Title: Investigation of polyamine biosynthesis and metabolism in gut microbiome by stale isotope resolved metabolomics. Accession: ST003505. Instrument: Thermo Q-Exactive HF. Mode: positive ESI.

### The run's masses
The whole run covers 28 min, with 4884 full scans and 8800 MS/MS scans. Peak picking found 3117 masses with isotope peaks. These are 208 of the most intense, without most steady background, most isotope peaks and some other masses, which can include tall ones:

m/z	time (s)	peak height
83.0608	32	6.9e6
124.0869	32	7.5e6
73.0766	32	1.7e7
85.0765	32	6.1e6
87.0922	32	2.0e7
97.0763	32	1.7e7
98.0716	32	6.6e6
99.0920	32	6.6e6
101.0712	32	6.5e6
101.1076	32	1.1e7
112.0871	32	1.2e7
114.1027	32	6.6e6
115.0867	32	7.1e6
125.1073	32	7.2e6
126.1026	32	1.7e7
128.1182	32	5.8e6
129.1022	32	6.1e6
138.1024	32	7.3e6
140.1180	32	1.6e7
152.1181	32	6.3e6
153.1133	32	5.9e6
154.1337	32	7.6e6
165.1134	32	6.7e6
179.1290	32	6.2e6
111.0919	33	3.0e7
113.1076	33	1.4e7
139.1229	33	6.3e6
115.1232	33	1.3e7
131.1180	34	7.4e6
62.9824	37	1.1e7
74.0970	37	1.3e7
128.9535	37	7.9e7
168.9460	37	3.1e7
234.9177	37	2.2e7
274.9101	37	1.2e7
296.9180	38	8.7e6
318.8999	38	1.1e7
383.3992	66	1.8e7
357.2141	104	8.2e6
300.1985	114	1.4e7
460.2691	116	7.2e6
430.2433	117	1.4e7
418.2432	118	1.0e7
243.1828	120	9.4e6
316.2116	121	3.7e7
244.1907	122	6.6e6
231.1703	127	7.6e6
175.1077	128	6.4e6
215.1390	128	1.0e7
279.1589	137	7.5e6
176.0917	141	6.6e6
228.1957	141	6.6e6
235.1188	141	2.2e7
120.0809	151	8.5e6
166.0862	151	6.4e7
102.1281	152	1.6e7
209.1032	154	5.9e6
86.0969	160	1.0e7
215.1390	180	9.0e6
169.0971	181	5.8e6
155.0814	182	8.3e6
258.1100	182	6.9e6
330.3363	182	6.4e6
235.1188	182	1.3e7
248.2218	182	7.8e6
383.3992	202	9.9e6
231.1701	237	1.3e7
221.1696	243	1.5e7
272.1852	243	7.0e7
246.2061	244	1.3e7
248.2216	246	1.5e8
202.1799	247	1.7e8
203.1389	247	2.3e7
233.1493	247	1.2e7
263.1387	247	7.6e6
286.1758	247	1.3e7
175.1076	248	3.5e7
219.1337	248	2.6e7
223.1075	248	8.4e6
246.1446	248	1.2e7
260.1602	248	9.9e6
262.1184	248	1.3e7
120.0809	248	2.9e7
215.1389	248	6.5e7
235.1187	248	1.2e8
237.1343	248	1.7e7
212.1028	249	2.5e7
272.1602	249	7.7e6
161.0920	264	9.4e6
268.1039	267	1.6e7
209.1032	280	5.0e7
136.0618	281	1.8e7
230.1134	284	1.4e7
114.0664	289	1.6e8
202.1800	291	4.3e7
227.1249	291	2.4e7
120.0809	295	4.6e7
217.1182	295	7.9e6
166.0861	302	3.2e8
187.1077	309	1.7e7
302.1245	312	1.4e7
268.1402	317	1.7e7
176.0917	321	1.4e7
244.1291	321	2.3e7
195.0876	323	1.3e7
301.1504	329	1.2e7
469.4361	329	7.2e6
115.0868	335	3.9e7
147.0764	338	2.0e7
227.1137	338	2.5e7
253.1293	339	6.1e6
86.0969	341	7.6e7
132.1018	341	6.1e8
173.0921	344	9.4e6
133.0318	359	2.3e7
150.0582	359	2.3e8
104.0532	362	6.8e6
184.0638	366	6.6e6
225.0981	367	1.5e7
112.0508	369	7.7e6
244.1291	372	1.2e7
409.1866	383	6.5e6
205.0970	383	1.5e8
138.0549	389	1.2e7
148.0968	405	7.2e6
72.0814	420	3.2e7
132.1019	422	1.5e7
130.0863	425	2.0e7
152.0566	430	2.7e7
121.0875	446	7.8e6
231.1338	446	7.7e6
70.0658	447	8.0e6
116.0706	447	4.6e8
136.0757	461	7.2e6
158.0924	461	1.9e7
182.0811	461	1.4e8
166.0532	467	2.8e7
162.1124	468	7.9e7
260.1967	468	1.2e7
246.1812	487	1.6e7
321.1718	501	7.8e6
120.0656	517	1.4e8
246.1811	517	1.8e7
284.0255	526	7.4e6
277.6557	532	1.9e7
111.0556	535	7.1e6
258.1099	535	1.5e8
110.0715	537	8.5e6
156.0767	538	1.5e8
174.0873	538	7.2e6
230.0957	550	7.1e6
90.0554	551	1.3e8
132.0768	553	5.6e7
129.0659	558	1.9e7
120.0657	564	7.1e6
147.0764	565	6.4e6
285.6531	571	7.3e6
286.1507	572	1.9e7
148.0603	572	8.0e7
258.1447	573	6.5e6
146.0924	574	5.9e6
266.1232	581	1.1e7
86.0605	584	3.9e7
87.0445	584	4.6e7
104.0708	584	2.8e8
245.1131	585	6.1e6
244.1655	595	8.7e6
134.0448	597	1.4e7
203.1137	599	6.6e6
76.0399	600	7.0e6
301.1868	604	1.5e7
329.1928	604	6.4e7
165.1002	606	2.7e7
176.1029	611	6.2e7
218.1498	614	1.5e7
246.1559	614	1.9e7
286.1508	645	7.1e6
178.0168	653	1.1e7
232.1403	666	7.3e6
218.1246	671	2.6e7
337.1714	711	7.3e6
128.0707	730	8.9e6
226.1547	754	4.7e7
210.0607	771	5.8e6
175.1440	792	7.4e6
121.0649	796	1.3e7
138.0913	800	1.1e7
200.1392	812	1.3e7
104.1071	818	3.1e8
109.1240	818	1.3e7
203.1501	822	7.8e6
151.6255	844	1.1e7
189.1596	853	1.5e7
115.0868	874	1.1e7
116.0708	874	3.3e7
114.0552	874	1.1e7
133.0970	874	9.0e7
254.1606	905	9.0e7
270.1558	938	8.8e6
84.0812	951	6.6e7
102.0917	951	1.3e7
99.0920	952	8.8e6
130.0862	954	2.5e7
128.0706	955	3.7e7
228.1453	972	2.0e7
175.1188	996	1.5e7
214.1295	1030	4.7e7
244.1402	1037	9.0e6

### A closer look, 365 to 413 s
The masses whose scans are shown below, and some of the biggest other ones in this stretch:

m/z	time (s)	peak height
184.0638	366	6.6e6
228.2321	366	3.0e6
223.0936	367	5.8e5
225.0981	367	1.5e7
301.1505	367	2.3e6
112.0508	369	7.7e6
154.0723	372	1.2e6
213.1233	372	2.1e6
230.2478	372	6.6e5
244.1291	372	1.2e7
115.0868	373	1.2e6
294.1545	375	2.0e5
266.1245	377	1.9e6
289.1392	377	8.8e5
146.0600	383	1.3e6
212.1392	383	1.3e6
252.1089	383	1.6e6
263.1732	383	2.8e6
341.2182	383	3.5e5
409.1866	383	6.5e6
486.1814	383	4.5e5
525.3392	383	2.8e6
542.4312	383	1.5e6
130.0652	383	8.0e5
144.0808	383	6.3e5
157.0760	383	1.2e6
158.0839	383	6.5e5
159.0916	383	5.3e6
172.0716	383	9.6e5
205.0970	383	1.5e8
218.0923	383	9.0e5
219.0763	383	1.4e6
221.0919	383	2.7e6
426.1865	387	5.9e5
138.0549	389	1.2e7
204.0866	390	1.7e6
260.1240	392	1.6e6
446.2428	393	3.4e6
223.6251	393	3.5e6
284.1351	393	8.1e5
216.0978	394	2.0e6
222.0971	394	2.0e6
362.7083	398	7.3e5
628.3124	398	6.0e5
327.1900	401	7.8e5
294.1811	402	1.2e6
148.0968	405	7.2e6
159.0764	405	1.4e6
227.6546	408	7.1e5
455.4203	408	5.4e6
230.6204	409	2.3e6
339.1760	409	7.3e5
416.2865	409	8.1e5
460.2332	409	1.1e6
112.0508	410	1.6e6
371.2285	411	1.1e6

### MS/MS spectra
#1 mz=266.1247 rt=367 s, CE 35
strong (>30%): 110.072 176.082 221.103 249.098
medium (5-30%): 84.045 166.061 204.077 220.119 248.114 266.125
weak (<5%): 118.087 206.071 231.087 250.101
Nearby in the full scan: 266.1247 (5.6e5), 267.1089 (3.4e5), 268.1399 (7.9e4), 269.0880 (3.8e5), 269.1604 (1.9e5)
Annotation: C11H16N5O3+; most likely C11H15N5O3 as [M+H]+. No structure assigned. Class: Carboxylic acids and derivatives.
Chance of each structure: NC(=O)CCC1NC(=O)C(Cc2cnc[nH]2)NC1=O as [M+H]+ (in silico) (0.19) | glutaminylhistidine, NC(=O)CCC(N)C(=O)NC(Cc1cnc[nH]1)C(=O)O as [M+H-H2O]+ (0.04) | other (0.77)
Peaks: 266.125 C11H16N5O3+ (precursor) | 249.098 C11H13N4O3+ (NH3 lost) | 248.114 C11H14N5O2+ (H2O lost) | 221.103 C10H13N4O2+ (CH3NO lost) | 220.119 C10H14N5O+ (CH2O2 lost) | 204.077 C10H10N3O2+ (CH6N2O lost) | 176.082 C9H10N3O+ (C2H6N2O2 lost) | 166.061 C7H8N3O2+ (C4H8N2O lost) | 110.072 C5H8N3+ (C6H8N2O3 lost) | 84.045 C4H6NO+ (C7H10N4O2 lost)

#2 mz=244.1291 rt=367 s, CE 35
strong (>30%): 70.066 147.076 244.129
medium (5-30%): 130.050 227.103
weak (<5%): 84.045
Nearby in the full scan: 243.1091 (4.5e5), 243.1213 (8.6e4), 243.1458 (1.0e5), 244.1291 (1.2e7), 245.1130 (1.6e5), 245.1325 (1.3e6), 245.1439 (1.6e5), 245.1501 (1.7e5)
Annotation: [M+H]+ of C10H17N3O4; probably Pro-Gln, NC(=O)CCC(NC(=O)C1CCCN1)C(=O)O or a near isomer. Class: Carboxylic acids and derivatives.
Peaks: 244.129 C10H18N3O4+ (precursor) | 227.103 C10H15N2O4+ (NH3 lost) | 147.076 C5H11N2O3+ (C5H7NO lost) | 130.050 C5H8NO3+ (C5H10N2O lost) | 70.066 C4H8N+ (C6H10N2O4 lost)

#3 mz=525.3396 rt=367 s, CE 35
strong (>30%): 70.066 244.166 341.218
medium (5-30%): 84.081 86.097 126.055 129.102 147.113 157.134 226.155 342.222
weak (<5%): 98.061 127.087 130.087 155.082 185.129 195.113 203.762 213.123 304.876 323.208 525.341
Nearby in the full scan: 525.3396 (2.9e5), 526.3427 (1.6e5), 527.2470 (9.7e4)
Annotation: C25H45N6O6+; most likely C25H44N6O6 as [M+H]+. No structure assigned. Class: Polypeptides.
Chance of each structure for C25H44N6O6 [M+H]+: CCC(C)C(NC(=O)C(C)N)C(=O)N1CCCC1C(=O)N1CCCC1C(=O)NC(CCCCN)C(=O)O (in silico) (0.15) | CC(C)CC(NC(=O)C(C)N)C(=O)N1CCCC1C(=O)N1CCCC1C(=O)NC(CCCCN)C(=O)O (in silico) (0.09) | other (0.76)
Peaks: 525.341 C25H45N6O6+ (precursor) | 341.218 C16H29N4O4+ (C9H16N2O2 lost) | 323.208 C16H27N4O3+ | 244.166 C11H22N3O3+ | 226.155 C11H20N3O2+ | 195.113 C10H15N2O2+ | 185.129 C9H17N2O2+ | 157.134 C8H17N2O+ | 147.113 C6H15N2O2+ | 129.102 C6H13N2O+ | 127.087 C6H11N2O+ | 126.055 C6H8NO2+ | 98.061 C5H8NO+ | 86.097 C5H12N+ | 84.081 C5H10N+ | 70.066 C4H8N+

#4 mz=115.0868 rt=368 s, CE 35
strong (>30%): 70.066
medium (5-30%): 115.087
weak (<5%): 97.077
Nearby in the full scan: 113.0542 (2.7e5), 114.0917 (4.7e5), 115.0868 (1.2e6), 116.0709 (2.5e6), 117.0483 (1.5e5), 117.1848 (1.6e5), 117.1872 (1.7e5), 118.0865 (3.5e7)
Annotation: The ion is C5H11N2O+. Class: Carboxylic acids and derivatives. May be an in-source fragment.
Peaks: 115.087 C5H11N2O+ (precursor) | 70.066 C4H8N+ (CH3NO lost)

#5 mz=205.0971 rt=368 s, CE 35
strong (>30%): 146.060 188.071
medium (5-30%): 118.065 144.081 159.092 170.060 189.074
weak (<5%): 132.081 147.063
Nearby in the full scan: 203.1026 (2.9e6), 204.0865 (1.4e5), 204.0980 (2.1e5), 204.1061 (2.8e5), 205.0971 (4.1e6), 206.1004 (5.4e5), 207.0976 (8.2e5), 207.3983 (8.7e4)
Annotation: Putatively Tryptophan (C11H12N2O2, [M+H]+): c1ccc2c(CC(N)C(=O)O)c[nH]c2c1 Alternative with the same formula: O=C(O)CNCc1c[nH]c2ccccc12. Compound class: Organoheterocyclic compounds / Indoles and derivatives.
Peaks: 188.071 C11H10NO2+ (NH3 lost) | 170.060 C11H8NO+ (H2O + NH3 lost) | 159.092 C10H11N2+ (CH2O2 lost) | 146.060 C9H8NO+ (C2H5NO lost) | 144.081 C10H10N+ (CH3NO2 lost) | 132.081 C9H10N+ (C2H3NO2 lost) | 118.065 C8H8N+ (C3H5NO2 lost)

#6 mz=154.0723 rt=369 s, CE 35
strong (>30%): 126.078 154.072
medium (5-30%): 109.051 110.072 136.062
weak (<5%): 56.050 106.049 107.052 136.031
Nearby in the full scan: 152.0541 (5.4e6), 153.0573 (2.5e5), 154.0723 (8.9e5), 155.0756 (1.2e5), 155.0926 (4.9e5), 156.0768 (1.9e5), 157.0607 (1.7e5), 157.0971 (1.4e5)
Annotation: [M+H]+ of C5H7N5O; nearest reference n1cnc(N)c(NC=O)c1N, or a close isomer. Compound class: Diazines.
Peaks: 154.072 C5H8N5O+ (precursor) | 136.062 C5H6N5+ (H2O lost) | 109.051 C4H5N4+ (CH3NO lost)

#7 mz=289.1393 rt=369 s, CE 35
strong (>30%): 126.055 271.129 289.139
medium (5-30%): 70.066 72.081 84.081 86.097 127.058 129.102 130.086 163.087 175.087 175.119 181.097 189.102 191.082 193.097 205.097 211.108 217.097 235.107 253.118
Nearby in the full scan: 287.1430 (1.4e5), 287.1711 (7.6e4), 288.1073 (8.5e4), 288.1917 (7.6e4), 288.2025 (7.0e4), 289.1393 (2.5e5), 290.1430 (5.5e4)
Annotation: C12H21N2O6+; most likely C12H20N2O6 as [M+H]+. No structure assigned. Class: Diazines.
Chance of each structure for C12H20N2O6 [M+H]+: 4-[6-(2,3,4-trihydroxybutyl)pyrazin-2-yl]butane-1,2,3-triol, OCC(O)C(O)Cc1cncc(CC(O)C(O)CO)n1 (0.09) | 4-[5-(2,3,4-trihydroxybutyl)pyrazin-2-yl]butane-1,2,3-triol, OCC(O)C(O)Cc1cnc(CC(O)C(O)CO)cn1 (in silico) (0.08) | 1-[5-(3,4-dihydroxybutyl)pyrazin-2-yl]butane-1,2,3,4-tetrol, OCC(O)CCc1cnc(C(O)C(O)C(O)CO)cn1 (0.04) | other (0.79)
Peaks: 289.139 C12H21N2O6+ (precursor) | 271.129 C12H19N2O5+ (H2O lost) | 217.097 C12H13N2O2+ | 211.108 C10H15N2O3+ (C2H6O3 lost) | 205.097 C11H13N2O2+ | 193.097 C10H13N2O2+ | 191.082 C10H11N2O2+ | 189.102 C11H13N2O+ | 181.097 C9H13N2O2+ (C3H8O4 lost) | 175.087 C10H11N2O+ | 163.087 C9H11N2O+ | 130.086 C6H12NO2+ (C6H9NO4 lost) | 129.102 C6H13N2O+ (C6H8O5 lost) | 126.055 C6H8NO2+ (C6H13NO4 lost) | 86.097 C5H12N+ | 84.081 C5H10N+ | 72.081 C4H10N+ | 70.066 C4H8N+

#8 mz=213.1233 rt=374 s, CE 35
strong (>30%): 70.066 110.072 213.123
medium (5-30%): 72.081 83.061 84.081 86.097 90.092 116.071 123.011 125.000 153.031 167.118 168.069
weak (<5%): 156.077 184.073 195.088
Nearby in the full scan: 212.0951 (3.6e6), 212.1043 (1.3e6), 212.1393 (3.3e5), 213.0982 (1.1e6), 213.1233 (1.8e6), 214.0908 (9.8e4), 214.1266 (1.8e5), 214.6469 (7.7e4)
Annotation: C10H17N2O3+; most likely C10H16N2O3 as [M+H]+. No structure assigned. Class: Carboxylic acids and derivatives.
Chance of each structure for C10H16N2O3 [M+H]+: Pro-Pro, O=C(O)C1CCCN1C(=O)C1CCCN1 (0.44) | other (0.56)
Peaks: 213.123 C10H17N2O3+ (precursor) | 167.118 C9H15N2O+ (CH2O2 lost) | 116.071 C5H10NO2+ (C5H7NO lost) | 90.092 C4H12NO+ (C6H5NO2 lost) | 86.097 C5H12N+ (C5H5NO3 lost) | 84.081 C5H10N+ (C5H7NO3 lost) | 83.061 C4H7N2+ (C6H10O3 lost) | 72.081 C4H10N+ (C6H7NO3 lost) | 70.066 C4H8N+ (C6H9NO3 lost)

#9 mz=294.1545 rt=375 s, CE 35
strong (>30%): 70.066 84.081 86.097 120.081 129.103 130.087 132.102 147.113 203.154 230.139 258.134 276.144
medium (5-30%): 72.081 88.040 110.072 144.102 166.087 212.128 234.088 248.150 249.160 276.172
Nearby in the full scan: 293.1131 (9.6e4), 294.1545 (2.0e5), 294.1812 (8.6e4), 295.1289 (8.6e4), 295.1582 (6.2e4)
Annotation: C12H24NO7+; most likely C12H23NO7 as [M+H]+. No structure assigned.
Chance of each structure for C12H23NO7 [M+H]+: CC(C)CC(NC(C=O)C(O)C(O)C(O)CO)C(=O)O (0.27) | CC(C)(C)C(N)C(=O)OCC(=O)C(O)C(O)C(O)CO (0.14) | CC(C)CC(NCC(=O)C(O)C(O)C(O)CO)C(=O)O (0.04) | other (0.55)
Peaks: 276.144 C12H22NO6+ (H2O lost) | 258.134 C12H20NO5+ (2 H2O lost) | 248.150 C11H22NO5+ (CH2O2 lost) | 230.139 C11H20NO4+ (CH2O2 + H2O lost) | 212.128 C11H18NO3+ | 166.087 C9H12NO2+ | 144.102 C7H14NO2+ (C5H10O5 lost) | 132.102 C6H14NO2+ (C6H10O5 lost) | 130.087 C6H12NO2+ (C6H12O5 lost) | 120.081 C8H10N+ | 88.040 C3H6NO2+ | 86.097 C5H12N+ | 84.081 C5H10N+ | 72.081 C4H10N+ | 70.066 C4H8N+

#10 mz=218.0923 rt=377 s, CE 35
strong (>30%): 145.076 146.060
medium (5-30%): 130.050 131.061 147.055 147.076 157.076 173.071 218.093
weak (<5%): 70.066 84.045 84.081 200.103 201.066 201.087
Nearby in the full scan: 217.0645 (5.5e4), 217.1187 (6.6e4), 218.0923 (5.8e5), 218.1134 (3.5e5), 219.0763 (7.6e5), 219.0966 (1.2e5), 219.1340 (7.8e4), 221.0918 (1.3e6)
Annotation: C11H12N3O2+; most likely C11H11N3O2 as [M+H]+. No structure assigned.
Chance of each structure for C11H11N3O2 [M+H]+: 2-amino-3-quinazolin-4-ylpropanoic acid, NC(Cc1ncnc2ccccc12)C(=O)O (0.10) | other (0.90)
Peaks: 218.093 C11H12N3O2+ (precursor) | 173.071 C10H9N2O+ (CH3NO lost) | 157.076 C10H9N2+ (CH3NO2 lost) | 147.055 C8H7N2O+ (C3H5NO lost) | 146.060 C9H8NO+ (C2H4N2O lost) | 145.076 C9H9N2+ (C2H3NO2 lost) | 131.061 C8H7N2+ (C3H5NO2 lost)

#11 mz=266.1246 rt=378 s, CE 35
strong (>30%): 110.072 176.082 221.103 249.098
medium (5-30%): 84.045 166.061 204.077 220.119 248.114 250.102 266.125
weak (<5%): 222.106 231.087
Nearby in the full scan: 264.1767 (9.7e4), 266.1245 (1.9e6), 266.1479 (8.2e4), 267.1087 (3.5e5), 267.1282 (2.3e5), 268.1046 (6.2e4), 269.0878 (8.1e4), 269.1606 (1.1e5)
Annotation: C11H16N5O3+; most likely C11H15N5O3 as [M+H]+. No structure assigned. Class: Carboxylic acids and derivatives.
Chance of each structure: NC(=O)CCC1NC(=O)C(Cc2cnc[nH]2)NC1=O as [M+H]+ (in silico) (0.19) | glutaminylhistidine, NC(=O)CCC(N)C(=O)NC(Cc1cnc[nH]1)C(=O)O as [M+H-H2O]+ (0.04) | other (0.77)
Peaks: 266.125 C11H16N5O3+ (precursor) | 249.098 C11H13N4O3+ (NH3 lost) | 248.114 C11H14N5O2+ (H2O lost) | 231.087 C11H11N4O2+ (H2O + NH3 lost) | 221.103 C10H13N4O2+ (CH3NO lost) | 220.119 C10H14N5O+ (CH2O2 lost) | 204.077 C10H10N3O2+ (CH6N2O lost) | 176.082 C9H10N3O+ (C2H6N2O2 lost) | 166.061 C7H8N3O2+ (C4H8N2O lost) | 110.072 C5H8N3+ (C6H8N2O3 lost) | 84.045 C4H6NO+ (C7H10N4O2 lost)

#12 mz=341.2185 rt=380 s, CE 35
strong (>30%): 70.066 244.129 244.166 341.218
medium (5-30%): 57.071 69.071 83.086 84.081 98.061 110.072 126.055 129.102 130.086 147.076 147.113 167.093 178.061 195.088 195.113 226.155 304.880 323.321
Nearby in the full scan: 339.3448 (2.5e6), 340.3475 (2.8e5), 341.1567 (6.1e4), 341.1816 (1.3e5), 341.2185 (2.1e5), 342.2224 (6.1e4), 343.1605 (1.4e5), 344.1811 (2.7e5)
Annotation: This mass peaks at the same time as that of scan 3, which has this ion among its fragments, so it may be a piece formed before the scan. Without that clue: Tentative: prolylprolyllysine (C16H28N4O4, [M+H]+), NCCCCC(NC(=O)C1CCCN1C(=O)C1CCCN1)C(=O)O, or a close isomer. (Organic Polymers > Polypeptides).
Peaks: 341.218 C16H29N4O4+ (precursor) | 244.166 C11H22N3O3+ (C5H7NO lost) | 226.155 C11H20N3O2+ (C5H9NO2 lost) | 195.113 C10H15N2O2+ (C6H14N2O2 lost) | 147.113 C6H15N2O2+ (C10H14N2O2 lost) | 130.086 C6H12NO2+ | 129.102 C6H13N2O+ | 126.055 C6H8NO2+ | 110.072 C5H8N3+ | 98.061 C5H8NO+ | 84.081 C5H10N+ | 70.066 C4H8N+

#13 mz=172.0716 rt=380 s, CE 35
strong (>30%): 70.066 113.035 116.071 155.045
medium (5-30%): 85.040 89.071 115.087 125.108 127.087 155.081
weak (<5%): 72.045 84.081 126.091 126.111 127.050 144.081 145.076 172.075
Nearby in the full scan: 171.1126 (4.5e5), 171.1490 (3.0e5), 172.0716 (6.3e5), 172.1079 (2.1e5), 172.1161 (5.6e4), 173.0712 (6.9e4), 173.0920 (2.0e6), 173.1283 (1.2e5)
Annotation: The ion is C6H10N3O3+.
Peaks: 155.045 C6H7N2O3+ (NH3 lost) | 127.050 C5H7N2O2+ (CH3NO lost) | 116.071 C5H10NO2+ (CN2O lost) | 113.035 C4H5N2O2+ (C2H5NO lost) | 89.071 C3H9N2O+ (C3HNO2 lost) | 85.040 C3H5N2O+ (C3H5NO2 lost) | 72.045 C3H6NO+ (C3H4N2O2 lost) | 70.066 C4H8N+ (C2H2N2O3 lost)

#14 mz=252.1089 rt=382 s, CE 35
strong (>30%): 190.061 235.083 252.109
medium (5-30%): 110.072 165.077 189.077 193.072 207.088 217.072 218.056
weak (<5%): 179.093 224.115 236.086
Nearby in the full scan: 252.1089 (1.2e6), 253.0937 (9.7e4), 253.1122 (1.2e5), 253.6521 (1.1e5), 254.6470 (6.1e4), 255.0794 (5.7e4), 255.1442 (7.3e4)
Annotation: C10H14N5O3+; most likely C10H13N5O3 as [M+H]+. No structure assigned. Class: Carboxylic acids and derivatives.
Chance of each structure: NC(=O)CC1NC(=O)C(Cc2cnc[nH]2)NC1=O as [M+H]+ (in silico) (0.20) | Asparaginyl-Histidine, NC(=O)CC(N)C(=O)NC(Cc1c[nH]cn1)C(=O)O as [M+H-H2O]+ (0.04) | other (0.76)
Peaks: 252.109 C10H14N5O3+ (precursor) | 235.083 C10H11N4O3+ (NH3 lost) | 217.072 C10H9N4O2+ (H2O + NH3 lost) | 207.088 C9H11N4O2+ (CH3NO lost) | 193.072 C8H9N4O2+ (C2H5NO lost) | 190.061 C9H8N3O2+ (CH6N2O lost) | 189.077 C9H9N4O+ (CH5NO2 lost) | 165.077 C7H9N4O+ (C3H5NO2 lost) | 110.072 C5H8N3+ (C5H6N2O3 lost)

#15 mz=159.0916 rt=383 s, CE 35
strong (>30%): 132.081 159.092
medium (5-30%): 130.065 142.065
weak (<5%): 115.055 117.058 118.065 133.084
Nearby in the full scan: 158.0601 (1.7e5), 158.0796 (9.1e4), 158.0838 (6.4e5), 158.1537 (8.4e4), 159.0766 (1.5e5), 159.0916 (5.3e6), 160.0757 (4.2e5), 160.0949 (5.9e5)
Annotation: C10H11N2+; most likely C10H10N2 as [M+H]+. No structure assigned.
Chance of each structure for C10H10N2 [M+H]+: 1,2,3,4-tetrahydropyrrolo[2,3-b]indole, c1ccc2c3c([nH]c2c1)NCC3 (0.15) | other (0.85)
Peaks: 159.092 C10H11N2+ (precursor) | 142.065 C10H8N+ (NH3 lost) | 132.081 C9H10N+ (HCN lost) | 130.065 C9H8N+ (CH3N lost) | 118.065 C8H8N+ (C2H3N lost)

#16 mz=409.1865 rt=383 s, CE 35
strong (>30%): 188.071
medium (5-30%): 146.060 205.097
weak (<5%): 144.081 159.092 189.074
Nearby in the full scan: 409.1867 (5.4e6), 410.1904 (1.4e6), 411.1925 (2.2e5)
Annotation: This mass peaks at the same time as that of scan 5, and the two masses fit one molecule, C11H12N2O2, as [M+H]+ there and [2M+H]+ here. So this ion is probably C22H25N4O4+.
Peaks: 205.097 C11H13N2O2+ | 188.071 C11H10NO2+ | 146.060 C9H8NO+

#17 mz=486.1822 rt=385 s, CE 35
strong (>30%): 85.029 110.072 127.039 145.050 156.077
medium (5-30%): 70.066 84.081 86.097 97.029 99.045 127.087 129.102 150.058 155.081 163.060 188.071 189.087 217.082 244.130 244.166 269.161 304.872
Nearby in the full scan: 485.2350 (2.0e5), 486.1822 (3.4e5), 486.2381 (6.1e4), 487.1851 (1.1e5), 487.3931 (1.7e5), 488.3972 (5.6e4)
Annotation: The ion is C18H32NO14+.
Peaks: 269.161 C11H25O7+ | 188.071 C11H10NO2+ | 163.060 C6H11O5+ | 145.050 C6H9O4+ | 127.039 C6H7O3+ | 99.045 C5H7O2+ | 97.029 C5H5O2+ | 85.029 C4H5O2+

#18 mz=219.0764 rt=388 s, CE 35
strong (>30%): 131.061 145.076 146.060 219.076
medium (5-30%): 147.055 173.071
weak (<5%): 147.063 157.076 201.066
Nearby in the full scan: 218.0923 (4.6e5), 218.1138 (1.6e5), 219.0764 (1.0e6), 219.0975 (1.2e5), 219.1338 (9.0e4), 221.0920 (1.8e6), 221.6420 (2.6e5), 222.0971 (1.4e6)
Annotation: The ion is C11H11N2O3+.
Peaks: 219.076 C11H11N2O3+ (precursor) | 173.071 C10H9N2O+ (CH2O2 lost) | 157.076 C10H9N2+ (CH2O3 lost) | 147.055 C8H7N2O+ (C3H4O2 lost) | 146.060 C9H8NO+ (C2H3NO2 lost) | 145.076 C9H9N2+ (C2H2O3 lost) | 131.061 C8H7N2+ (C3H4O3 lost)

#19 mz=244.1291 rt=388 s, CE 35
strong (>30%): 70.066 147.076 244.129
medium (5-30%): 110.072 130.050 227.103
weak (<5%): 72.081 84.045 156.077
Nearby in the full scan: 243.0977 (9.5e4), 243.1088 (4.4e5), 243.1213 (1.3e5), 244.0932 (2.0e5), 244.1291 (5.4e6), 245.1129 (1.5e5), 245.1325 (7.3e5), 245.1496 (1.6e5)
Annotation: The ion is C10H18N3O4+. Class: Carboxylic acids and derivatives.
Peaks: 244.129 C10H18N3O4+ (precursor) | 227.103 C10H15N2O4+ (NH3 lost) | 147.076 C5H11N2O3+ (C5H7NO lost) | 130.050 C5H8NO3+ (C5H10N2O lost) | 110.072 C5H8N3+ (C5H10O4 lost) | 70.066 C4H8N+ (C6H10N2O4 lost)

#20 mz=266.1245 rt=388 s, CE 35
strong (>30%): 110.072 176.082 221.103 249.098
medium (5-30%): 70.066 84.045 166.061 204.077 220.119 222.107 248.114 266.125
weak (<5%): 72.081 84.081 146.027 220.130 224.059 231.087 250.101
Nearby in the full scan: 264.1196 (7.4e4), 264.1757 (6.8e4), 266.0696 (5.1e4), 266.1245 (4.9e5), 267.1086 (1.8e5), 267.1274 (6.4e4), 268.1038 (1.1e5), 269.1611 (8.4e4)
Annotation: C11H16N5O3+; most likely C11H15N5O3 as [M+H]+. No structure assigned. Class: Carboxylic acids and derivatives.
Chance of each structure: NC(=O)CCC1NC(=O)C(Cc2cnc[nH]2)NC1=O as [M+H]+ (in silico) (0.19) | glutaminylhistidine, NC(=O)CCC(N)C(=O)NC(Cc1cnc[nH]1)C(=O)O as [M+H-H2O]+ (0.04) | other (0.77)
Peaks: 266.125 C11H16N5O3+ (precursor) | 249.098 C11H13N4O3+ (NH3 lost) | 248.114 C11H14N5O2+ (H2O lost) | 221.103 C10H13N4O2+ (CH3NO lost) | 220.119 C10H14N5O+ (CH2O2 lost) | 204.077 C10H10N3O2+ (CH6N2O lost) | 176.082 C9H10N3O+ (C2H6N2O2 lost) | 166.061 C7H8N3O2+ (C4H8N2O lost) | 110.072 C5H8N3+ (C6H8N2O3 lost) | 84.045 C4H6NO+ (C7H10N4O2 lost) | 72.081 C4H10N+ (C7H6N4O3 lost) | 70.066 C4H8N+ (C7H8N4O3 lost)

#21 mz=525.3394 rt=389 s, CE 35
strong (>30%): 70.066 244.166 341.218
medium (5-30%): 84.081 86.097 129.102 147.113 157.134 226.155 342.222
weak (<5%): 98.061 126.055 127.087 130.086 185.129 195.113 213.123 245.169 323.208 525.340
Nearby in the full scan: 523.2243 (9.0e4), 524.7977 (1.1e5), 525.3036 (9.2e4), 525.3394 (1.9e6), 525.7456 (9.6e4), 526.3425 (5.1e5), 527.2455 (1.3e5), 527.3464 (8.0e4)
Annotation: C25H45N6O6+; most likely C25H44N6O6 as [M+H]+. No structure assigned. Class: Polypeptides.
Chance of each structure for C25H44N6O6 [M+H]+: CCC(C)C(NC(=O)C(C)N)C(=O)N1CCCC1C(=O)N1CCCC1C(=O)NC(CCCCN)C(=O)O (in silico) (0.15) | CC(C)CC(NC(=O)C(C)N)C(=O)N1CCCC1C(=O)N1CCCC1C(=O)NC(CCCCN)C(=O)O (in silico) (0.09) | other (0.76)
Peaks: 525.340 C25H45N6O6+ (precursor) | 341.218 C16H29N4O4+ (C9H16N2O2 lost) | 244.166 C11H22N3O3+ | 226.155 C11H20N3O2+ | 195.113 C10H15N2O2+ | 185.129 C9H17N2O2+ | 157.134 C8H17N2O+ | 147.113 C6H15N2O2+ | 130.086 C6H12NO2+ | 129.102 C6H13N2O+ | 126.055 C6H8NO2+ | 86.097 C5H12N+ | 84.081 C5H10N+ | 70.066 C4H8N+

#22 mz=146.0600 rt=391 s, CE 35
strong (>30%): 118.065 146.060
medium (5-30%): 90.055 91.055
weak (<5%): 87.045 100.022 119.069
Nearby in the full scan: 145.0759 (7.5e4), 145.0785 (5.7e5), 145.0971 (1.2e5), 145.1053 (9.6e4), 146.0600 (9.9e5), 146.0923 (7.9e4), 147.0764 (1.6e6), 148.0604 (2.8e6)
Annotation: This mass peaks at the same time as that of scan 5, which has this ion among its fragments, so it may be a piece formed before the scan. Without that clue: The ion is C9H8NO+. May be an in-source fragment.
Peaks: 146.060 C9H8NO+ (precursor) | 118.065 C8H8N+ (CO lost) | 91.055 C7H7+ (C2HNO lost)

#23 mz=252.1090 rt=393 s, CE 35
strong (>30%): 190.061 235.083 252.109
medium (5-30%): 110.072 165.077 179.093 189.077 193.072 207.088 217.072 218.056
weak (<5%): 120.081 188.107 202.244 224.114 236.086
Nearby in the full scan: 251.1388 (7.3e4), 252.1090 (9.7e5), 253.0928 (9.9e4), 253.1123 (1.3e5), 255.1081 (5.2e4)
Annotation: C10H14N5O3+; most likely C10H13N5O3 as [M+H]+. No structure assigned. Class: Carboxylic acids and derivatives.
Chance of each structure: NC(=O)CC1NC(=O)C(Cc2cnc[nH]2)NC1=O as [M+H]+ (in silico) (0.20) | Asparaginyl-Histidine, NC(=O)CC(N)C(=O)NC(Cc1c[nH]cn1)C(=O)O as [M+H-H2O]+ (0.04) | other (0.76)
Peaks: 252.109 C10H14N5O3+ (precursor) | 235.083 C10H11N4O3+ (NH3 lost) | 224.114 C9H14N5O2+ (CO lost) | 217.072 C10H9N4O2+ (H2O + NH3 lost) | 207.088 C9H11N4O2+ (CH3NO lost) | 193.072 C8H9N4O2+ (C2H5NO lost) | 190.061 C9H8N3O2+ (CH6N2O lost) | 189.077 C9H9N4O+ (CH5NO2 lost) | 179.093 C8H11N4O+ (C2H3NO2 lost) | 165.077 C7H9N4O+ (C3H5NO2 lost) | 110.072 C5H8N3+ (C5H6N2O3 lost)

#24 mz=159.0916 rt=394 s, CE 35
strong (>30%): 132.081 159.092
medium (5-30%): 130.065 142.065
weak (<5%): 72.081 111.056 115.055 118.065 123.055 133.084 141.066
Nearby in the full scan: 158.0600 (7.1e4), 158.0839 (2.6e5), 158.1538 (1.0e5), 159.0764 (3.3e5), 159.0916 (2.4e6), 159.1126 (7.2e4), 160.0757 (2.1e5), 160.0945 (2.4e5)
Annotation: C10H11N2+; most likely C10H10N2 as [M+H]+. No structure assigned.
Chance of each structure for C10H10N2 [M+H]+: 1,2,3,4-tetrahydropyrrolo[2,3-b]indole, c1ccc2c3c([nH]c2c1)NCC3 (0.15) | other (0.85)
Peaks: 159.092 C10H11N2+ (precursor) | 142.065 C10H8N+ (NH3 lost) | 132.081 C9H10N+ (HCN lost) | 130.065 C9H8N+ (CH3N lost) | 118.065 C8H8N+ (C2H3N lost)

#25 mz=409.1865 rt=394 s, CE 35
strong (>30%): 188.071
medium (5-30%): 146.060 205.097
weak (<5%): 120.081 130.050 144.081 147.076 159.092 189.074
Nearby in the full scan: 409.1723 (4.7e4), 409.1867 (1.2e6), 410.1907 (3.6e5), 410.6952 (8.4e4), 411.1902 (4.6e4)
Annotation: This mass peaks at the same time as that of scan 5, and together they fit one molecule, C11H12N2O2, as [M+H]+ there and [2M+H]+ here. So this ion is probably C22H25N4O4+.
Chance of each structure for C22H24N4O4 [M+H]+: NCC(=O)NC(Cc1ccccc1)C(=O)NC(Cc1c[nH]c2ccccc12)C(=O)O (0.33) | NC(Cc1ccccc1)C(=O)NCC(=O)NC(Cc1c[nH]c2ccccc12)C(=O)O (0.09) | other (0.58)
Peaks: 205.097 C11H13N2O2+ | 188.071 C11H10NO2+ | 146.060 C9H8NO+ | 130.050 C5H8NO3+ | 120.081 C8H10N+

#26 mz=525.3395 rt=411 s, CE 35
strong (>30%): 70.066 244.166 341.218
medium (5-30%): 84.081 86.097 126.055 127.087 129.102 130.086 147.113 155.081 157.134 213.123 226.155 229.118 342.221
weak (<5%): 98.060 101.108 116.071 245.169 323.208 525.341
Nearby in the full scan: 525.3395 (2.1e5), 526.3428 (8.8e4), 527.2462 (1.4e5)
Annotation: C25H45N6O6+; most likely C25H44N6O6 as [M+H]+. No structure assigned. Class: Polypeptides.
Chance of each structure for C25H44N6O6 [M+H]+: CCC(C)C(NC(=O)C(C)N)C(=O)N1CCCC1C(=O)N1CCCC1C(=O)NC(CCCCN)C(=O)O (in silico) (0.15) | CC(C)CC(NC(=O)C(C)N)C(=O)N1CCCC1C(=O)N1CCCC1C(=O)NC(CCCCN)C(=O)O (in silico) (0.09) | other (0.76)
Peaks: 525.341 C25H45N6O6+ (precursor) | 341.218 C16H29N4O4+ (C9H16N2O2 lost) | 323.208 C16H27N4O3+ | 244.166 C11H22N3O3+ | 229.118 C10H17N2O4+ | 226.155 C11H20N3O2+ | 213.123 C10H17N2O3+ | 157.134 C8H17N2O+ | 155.081 C7H11N2O2+ | 147.113 C6H15N2O2+ | 130.086 C6H12NO2+ | 129.102 C6H13N2O+ | 127.087 C6H11N2O+ | 126.055 C6H8NO2+ | 101.108 C5H13N2+ | 86.097 C5H12N+ | 84.081 C5H10N+ | 70.066 C4H8N+

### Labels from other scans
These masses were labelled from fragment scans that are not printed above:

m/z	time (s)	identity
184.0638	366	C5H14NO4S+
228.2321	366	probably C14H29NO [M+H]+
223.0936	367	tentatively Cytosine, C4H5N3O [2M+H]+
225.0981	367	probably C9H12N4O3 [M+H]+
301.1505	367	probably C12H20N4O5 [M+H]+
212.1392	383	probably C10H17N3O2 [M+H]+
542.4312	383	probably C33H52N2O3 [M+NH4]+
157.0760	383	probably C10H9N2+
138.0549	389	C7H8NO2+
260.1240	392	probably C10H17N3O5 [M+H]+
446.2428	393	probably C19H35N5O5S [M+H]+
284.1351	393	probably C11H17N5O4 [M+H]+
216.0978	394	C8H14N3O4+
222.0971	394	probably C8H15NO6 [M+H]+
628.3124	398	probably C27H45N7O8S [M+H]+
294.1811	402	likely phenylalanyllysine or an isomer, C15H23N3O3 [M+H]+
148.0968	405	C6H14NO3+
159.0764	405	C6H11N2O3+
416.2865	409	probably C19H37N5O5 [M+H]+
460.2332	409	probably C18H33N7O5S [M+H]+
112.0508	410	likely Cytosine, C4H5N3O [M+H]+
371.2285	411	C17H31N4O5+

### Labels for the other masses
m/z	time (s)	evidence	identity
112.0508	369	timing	probably [M+H]+ of the molecule that gives 223.0936 (tentatively Cytosine)
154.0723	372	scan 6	tentatively Nc1ncnc(N)c1NC=O or an isomer, C5H7N5O [M+H]+
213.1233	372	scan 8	probably C10H16N2O3 [M+H]+
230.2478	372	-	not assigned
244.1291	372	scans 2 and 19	likely Pro-Gln or an isomer, C10H17N3O4 [M+H]+
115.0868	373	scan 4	C5H11N2O+
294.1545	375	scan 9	probably C12H23NO7 [M+H]+
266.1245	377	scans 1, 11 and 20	probably C11H15N5O3 [M+H]+
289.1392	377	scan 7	probably C12H20N2O6 [M+H]+
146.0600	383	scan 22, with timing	C9H8NO+, probably an in-source fragment of the molecule that gives 205.0970 (putatively Tryptophan or an isomer)
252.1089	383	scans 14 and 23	probably C10H13N5O3 [M+H]+
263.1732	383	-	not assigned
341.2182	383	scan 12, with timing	tentatively prolylprolyllysine or an isomer, C16H28N4O4 [M+H]+, though it may just be an in-source fragment of the molecule that gives 525.3392 (C25H44N6O6)
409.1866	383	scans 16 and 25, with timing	probably [2M+H]+ of the molecule that gives 205.0970 (putatively Tryptophan or an isomer)
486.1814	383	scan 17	C18H32NO14+
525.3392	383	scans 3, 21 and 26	probably C25H44N6O6 [M+H]+
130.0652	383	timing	probably an in-source fragment of the molecule that gives 159.0916 (C10H10N2)
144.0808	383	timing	probably an in-source fragment of the molecule that gives 205.0970 (putatively Tryptophan or an isomer)
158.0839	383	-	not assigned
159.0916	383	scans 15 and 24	probably C10H10N2 [M+H]+
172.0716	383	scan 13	C6H10N3O3+
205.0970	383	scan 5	putatively Tryptophan or an isomer, C11H12N2O2 [M+H]+
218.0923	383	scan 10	probably C11H11N3O2 [M+H]+
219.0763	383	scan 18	C11H11N2O3+
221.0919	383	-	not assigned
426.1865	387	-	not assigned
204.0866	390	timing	probably [M+H-H2O]+ of the molecule that gives 222.0971 (C8H15NO6)
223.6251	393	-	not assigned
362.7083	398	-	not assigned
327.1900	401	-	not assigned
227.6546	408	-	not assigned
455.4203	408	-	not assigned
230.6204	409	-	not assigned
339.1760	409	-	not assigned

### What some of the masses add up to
- At 367 s, 2 masses probably come from one molecule, tentatively Cytosine (C4H5N3O): 223.0936 [2M+H]+ and 112.0508 [M+H]+.
- At 383 s, 4 masses probably come from one molecule, putatively Tryptophan or an isomer (C11H12N2O2): 205.0970 [M+H]+, 409.1866 [2M+H]+, 144.0808 fragment and 146.0600 fragment.
- At 383 s, 2 masses probably come from one molecule, C10H10N2: 159.0916 [M+H]+ and 130.0652 fragment.
- At 394 s, 2 masses probably come from one molecule, C8H15NO6: 222.0971 [M+H]+ and 204.0866 [M+H-H2O]+.